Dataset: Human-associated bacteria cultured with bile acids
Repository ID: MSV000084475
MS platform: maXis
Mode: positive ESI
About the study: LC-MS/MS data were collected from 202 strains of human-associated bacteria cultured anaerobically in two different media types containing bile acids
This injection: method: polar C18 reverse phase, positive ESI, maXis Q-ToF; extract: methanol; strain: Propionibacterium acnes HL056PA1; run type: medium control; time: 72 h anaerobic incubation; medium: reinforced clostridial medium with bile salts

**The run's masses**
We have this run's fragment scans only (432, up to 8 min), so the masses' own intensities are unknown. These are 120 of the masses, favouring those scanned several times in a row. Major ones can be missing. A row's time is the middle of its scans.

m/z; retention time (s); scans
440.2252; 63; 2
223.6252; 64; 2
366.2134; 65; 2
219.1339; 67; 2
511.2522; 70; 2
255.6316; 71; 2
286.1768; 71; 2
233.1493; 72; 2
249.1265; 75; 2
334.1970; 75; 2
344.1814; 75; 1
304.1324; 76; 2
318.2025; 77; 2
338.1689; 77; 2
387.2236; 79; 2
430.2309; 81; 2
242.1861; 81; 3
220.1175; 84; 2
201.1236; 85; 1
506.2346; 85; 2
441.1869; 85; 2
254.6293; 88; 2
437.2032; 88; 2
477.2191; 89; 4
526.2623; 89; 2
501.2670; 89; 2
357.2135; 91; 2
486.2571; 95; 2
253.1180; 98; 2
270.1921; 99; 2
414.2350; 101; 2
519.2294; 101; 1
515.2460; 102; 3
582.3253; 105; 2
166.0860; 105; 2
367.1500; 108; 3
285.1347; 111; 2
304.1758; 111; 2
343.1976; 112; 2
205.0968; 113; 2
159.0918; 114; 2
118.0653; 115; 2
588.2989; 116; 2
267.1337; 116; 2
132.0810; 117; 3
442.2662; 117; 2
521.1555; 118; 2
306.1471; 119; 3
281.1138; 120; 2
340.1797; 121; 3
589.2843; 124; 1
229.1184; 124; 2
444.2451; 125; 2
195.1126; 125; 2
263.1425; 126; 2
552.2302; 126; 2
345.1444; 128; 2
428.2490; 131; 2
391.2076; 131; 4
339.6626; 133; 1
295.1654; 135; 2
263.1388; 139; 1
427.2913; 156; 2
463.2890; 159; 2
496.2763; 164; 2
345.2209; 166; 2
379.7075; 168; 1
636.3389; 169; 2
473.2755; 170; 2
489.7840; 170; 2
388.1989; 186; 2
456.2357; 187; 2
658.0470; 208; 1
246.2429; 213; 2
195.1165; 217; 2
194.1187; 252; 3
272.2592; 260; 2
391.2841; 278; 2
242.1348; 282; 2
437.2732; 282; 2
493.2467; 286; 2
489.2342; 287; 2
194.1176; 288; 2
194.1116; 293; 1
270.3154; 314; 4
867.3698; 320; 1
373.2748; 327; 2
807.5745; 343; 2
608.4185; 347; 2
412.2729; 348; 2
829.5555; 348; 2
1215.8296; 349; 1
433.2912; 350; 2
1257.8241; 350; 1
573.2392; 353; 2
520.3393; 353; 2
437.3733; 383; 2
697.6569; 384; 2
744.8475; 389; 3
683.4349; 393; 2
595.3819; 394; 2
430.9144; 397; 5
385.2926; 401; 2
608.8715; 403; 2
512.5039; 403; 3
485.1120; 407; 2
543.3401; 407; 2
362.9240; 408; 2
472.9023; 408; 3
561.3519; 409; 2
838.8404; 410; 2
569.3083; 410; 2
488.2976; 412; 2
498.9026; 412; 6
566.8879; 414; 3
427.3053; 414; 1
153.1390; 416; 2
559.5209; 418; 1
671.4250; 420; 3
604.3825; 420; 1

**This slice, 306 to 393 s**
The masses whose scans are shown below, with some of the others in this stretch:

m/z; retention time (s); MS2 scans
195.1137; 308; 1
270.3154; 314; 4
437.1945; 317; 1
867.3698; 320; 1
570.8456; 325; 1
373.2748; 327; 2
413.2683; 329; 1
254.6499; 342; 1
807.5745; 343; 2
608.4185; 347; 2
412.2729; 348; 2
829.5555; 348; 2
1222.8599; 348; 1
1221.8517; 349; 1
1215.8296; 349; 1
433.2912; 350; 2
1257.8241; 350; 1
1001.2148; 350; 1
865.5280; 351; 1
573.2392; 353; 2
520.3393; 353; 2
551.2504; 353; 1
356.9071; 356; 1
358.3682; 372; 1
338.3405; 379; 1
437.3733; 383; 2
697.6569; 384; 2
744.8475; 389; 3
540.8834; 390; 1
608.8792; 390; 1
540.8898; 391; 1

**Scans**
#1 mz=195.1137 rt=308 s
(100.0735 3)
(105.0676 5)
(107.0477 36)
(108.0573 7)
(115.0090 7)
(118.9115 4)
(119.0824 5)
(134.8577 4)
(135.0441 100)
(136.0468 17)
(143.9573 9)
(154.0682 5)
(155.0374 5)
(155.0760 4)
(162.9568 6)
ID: Composition C10H15N2O2+; not identified further. This scan alone may not settle the call.
Possible structures for C10H14N2O2 [M+H]+ (probability):
  4-[(2-aminoethylamino)methyl]benzoic acid, NCCNCc1ccc(C(=O)O)cc1: 0.09
  2-aminoethyl 4-(aminomethyl)benzoate, NCCOC(=O)c1ccc(CN)cc1: 0.04
  other: 0.87
Assigned peaks:
  135.0441: C8H7O2+ (C2H8N2 lost)
  119.0824: C4H11N2O2+ (C6H4 lost)

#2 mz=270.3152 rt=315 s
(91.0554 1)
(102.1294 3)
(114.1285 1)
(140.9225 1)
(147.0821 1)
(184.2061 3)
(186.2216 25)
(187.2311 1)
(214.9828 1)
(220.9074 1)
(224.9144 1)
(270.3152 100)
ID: Composition C18H40N+; not identified further. Likely class: Organonitrogen compounds. This scan alone may not settle the call.
Assigned peaks:
  270.3152: C18H40N+ (precursor)
  186.2216: C12H28N+ (C6H12 lost)
  184.2061: C12H26N+ (C6H14 lost)

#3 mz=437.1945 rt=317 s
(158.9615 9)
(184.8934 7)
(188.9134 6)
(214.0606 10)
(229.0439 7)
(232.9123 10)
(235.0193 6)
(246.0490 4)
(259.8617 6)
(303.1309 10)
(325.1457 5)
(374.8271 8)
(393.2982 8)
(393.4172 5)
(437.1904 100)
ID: Ion formula probably C24H30NaO6+. This scan alone may not settle the call.

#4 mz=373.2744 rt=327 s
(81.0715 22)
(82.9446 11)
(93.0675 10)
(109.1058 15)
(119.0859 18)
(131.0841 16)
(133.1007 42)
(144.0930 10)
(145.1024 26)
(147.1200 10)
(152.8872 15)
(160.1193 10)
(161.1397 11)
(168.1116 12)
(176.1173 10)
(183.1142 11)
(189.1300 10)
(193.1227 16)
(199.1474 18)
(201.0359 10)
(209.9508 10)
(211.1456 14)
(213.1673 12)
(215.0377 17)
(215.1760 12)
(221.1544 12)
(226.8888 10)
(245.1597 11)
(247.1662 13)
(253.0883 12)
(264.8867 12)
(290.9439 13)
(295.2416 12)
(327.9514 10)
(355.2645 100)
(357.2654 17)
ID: Composition C24H37O3+; not identified further. Some main peaks are unassigned, so the spectrum may be mixed.

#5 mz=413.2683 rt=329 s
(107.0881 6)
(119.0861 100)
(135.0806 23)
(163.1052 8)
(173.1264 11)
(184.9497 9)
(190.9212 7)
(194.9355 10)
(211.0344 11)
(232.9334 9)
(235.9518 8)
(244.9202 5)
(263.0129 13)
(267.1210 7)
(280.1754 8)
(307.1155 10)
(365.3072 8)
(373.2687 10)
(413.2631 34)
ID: Tentatively 7alpha-hydroxy-3-oxo-5beta-cholan-24-oate, CC(CCC(=O)O)C1CCC2C3C(O)CC4CC(=O)CCC4(C)C3CCC12C or a related isomer (C24H38O4, [M+Na]+). This scan alone may not settle the call.
Possible structures for C24H38O4 [M+Na]+ (probability):
  7alpha-hydroxy-3-oxo-5beta-cholan-24-oate, CC(CCC(=O)O)C1CCC2C3C(O)CC4CC(=O)CCC4(C)C3CCC12C: 0.19
  CC(CCC(=O)O)C1CCC2C3CC(=O)C4CC(O)CCC4(C)C3CCC12C: 0.12
  Apocholic acid, CC(CCC(=O)O)C1CCC2=C3CCC4CC(O)CCC4(C)C3CC(O)C21C: 0.10
  3beta-Hydroxy-11-oxo-5beta-cholan-24-oic Acid, CC(CCC(=O)O)C1CCC2C3CCC4CC(O)CCC4(C)C3C(=O)CC12C: 0.05
  other: 0.54
Assigned peaks:
  413.2631: C24H38NaO4+ (precursor)
  135.0806: C9H11O+
  119.0861: C9H11+

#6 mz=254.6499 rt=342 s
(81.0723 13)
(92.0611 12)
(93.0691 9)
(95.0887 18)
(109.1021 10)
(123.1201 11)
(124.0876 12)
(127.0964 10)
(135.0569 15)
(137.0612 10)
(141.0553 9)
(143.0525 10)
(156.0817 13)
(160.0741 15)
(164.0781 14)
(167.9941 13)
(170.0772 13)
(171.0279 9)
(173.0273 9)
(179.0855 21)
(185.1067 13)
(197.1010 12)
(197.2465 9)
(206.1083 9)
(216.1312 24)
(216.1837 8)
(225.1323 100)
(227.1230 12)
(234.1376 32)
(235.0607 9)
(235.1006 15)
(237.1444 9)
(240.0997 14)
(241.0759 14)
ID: No confident formula. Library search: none.

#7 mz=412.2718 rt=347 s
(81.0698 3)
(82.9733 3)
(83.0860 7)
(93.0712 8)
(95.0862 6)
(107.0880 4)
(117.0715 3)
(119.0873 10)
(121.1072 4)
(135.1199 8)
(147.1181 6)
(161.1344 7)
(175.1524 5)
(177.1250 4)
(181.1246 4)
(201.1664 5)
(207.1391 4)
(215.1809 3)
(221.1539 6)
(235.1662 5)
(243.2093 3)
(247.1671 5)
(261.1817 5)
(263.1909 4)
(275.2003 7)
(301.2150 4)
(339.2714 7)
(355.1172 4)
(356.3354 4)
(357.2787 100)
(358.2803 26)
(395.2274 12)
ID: By mass alone: 95.0862 C7H11+, 83.0860 C6H11+. No confident formula. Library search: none.

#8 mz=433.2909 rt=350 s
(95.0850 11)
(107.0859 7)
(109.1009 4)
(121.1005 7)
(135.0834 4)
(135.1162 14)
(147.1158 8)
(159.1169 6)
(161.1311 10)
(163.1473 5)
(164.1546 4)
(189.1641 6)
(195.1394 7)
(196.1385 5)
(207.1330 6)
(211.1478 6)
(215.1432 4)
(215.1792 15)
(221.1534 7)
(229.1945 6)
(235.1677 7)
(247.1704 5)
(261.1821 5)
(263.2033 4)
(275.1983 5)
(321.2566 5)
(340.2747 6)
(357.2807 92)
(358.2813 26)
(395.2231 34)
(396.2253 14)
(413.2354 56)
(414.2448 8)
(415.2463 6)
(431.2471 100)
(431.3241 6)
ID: Ion formula probably C24H42NaO5+. This ion alone may not settle the call. Some main peaks are unassigned, so the spectrum may be mixed.

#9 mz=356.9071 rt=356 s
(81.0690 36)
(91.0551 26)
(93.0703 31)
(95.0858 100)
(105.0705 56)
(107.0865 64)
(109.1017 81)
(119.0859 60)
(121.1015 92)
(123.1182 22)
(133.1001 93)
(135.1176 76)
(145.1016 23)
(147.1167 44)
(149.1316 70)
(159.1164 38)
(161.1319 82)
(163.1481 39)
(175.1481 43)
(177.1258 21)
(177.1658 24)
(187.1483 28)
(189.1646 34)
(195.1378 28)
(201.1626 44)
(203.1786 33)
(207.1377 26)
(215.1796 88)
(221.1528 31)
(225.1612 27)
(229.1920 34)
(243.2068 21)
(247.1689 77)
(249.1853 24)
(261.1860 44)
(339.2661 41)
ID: By mass alone: 149.1316 C11H17+, 147.1167 C11H15+, 145.1016 C11H13+, 135.1176 C10H15+, 121.1015 C9H13+, 119.0859 C9H11+, 109.1017 C8H13+, 107.0865 C8H11+, 105.0705 C8H9+, 95.0858 C7H11+, 93.0703 C7H9+, 91.0551 C7H7+, 81.0690 C6H9+. No confident formula. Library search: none.

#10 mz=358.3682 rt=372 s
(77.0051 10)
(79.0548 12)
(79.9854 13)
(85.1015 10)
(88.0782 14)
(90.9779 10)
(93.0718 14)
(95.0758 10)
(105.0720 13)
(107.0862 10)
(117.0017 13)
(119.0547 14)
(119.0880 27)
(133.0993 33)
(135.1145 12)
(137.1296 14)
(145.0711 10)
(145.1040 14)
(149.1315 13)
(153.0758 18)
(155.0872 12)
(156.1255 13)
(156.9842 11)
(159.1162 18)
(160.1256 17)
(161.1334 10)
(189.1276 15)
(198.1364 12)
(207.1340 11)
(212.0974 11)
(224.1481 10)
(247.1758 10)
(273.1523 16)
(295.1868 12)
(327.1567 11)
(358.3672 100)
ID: Ion formula probably C22H48NO2+. Some main peaks are unassigned, so the spectrum may be mixed.

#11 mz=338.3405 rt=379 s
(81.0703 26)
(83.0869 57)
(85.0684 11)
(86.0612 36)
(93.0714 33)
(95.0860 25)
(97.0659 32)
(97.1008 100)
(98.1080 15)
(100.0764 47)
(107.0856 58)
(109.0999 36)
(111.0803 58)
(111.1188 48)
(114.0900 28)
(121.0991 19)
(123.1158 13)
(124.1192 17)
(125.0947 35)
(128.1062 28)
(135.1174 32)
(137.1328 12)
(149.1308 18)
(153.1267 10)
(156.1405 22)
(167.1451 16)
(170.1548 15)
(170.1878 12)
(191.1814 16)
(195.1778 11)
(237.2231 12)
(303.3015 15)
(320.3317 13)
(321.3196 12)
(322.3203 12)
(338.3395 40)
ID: Composition C22H44NO+; not identified further. This scan alone may not settle the call.

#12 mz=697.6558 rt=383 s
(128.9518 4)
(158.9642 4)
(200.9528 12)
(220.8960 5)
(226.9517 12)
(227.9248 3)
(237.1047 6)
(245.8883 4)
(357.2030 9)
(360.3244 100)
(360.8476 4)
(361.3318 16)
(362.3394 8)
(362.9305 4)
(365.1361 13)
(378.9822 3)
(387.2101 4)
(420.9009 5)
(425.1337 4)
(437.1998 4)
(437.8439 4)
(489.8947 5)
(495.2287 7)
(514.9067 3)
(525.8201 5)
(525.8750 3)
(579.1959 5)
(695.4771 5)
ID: Composition C44H86N2NaO2+; not identified further. This scan alone may not settle the call.
Assigned peaks:
  362.3394: C22H45NNaO+

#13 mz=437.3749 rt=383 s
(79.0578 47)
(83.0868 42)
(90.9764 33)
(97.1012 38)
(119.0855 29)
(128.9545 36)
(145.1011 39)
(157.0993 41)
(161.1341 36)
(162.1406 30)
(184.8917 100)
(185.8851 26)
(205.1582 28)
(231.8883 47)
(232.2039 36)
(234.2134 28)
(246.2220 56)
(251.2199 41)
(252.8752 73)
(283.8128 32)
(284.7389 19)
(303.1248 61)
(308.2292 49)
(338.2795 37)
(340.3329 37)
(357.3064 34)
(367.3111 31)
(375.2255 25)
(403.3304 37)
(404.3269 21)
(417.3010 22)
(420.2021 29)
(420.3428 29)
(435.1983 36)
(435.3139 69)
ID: By mass alone: 145.1011 C11H13+, 119.0855 C9H11+, 97.1012 C7H13+. No confident formula. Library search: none.

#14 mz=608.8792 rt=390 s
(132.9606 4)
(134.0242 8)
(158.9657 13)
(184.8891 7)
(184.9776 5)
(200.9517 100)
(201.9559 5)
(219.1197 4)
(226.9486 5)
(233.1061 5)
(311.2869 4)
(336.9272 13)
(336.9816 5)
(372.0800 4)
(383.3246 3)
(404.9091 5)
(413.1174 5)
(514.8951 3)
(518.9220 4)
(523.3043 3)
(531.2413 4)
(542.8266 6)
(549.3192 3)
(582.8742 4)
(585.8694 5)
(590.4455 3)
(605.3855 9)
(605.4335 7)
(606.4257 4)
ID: Likely inorganic or metal-containing ion. This scan alone may not settle the call.

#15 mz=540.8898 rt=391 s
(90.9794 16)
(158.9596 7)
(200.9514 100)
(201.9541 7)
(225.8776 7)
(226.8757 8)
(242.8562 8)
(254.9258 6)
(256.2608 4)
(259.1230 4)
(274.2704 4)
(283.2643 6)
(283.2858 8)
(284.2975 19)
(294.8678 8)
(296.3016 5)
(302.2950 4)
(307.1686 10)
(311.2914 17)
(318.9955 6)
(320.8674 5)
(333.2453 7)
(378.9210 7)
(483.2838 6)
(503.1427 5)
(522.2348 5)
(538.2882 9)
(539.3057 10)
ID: Likely inorganic or metal-containing ion. This scan alone may not settle the call.

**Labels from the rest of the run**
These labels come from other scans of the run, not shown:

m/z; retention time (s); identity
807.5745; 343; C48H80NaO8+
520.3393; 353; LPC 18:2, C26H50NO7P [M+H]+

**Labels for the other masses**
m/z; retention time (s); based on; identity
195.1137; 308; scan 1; probably C10H15N2O2+
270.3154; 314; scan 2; probably C18H40N+
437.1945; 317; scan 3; tentatively C24H30NaO6+
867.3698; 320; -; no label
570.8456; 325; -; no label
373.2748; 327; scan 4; probably C24H37O3+ (the spectrum may be mixed)
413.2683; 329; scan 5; tentatively 7alpha-hydroxy-3-oxo-5beta-cholan-24-oate or an isomer, C24H38O4 [M+Na]+
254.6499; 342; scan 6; no label
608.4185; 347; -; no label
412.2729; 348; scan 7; no label
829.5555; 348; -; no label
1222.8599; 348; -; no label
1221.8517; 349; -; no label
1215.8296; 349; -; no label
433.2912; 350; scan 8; tentatively C24H42NaO5+ (the spectrum may be mixed)
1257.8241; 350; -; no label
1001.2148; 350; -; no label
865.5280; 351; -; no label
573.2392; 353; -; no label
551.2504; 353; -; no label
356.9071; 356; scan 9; no label
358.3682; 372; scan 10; tentatively C22H48NO2+ (the spectrum may be mixed)
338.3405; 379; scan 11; probably C22H44NO+
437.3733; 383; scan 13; no label
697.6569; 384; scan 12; probably C44H86N2NaO2+
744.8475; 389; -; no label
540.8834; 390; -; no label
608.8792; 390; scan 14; probably an inorganic or metal-containing ion
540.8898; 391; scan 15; probably an inorganic or metal-containing ion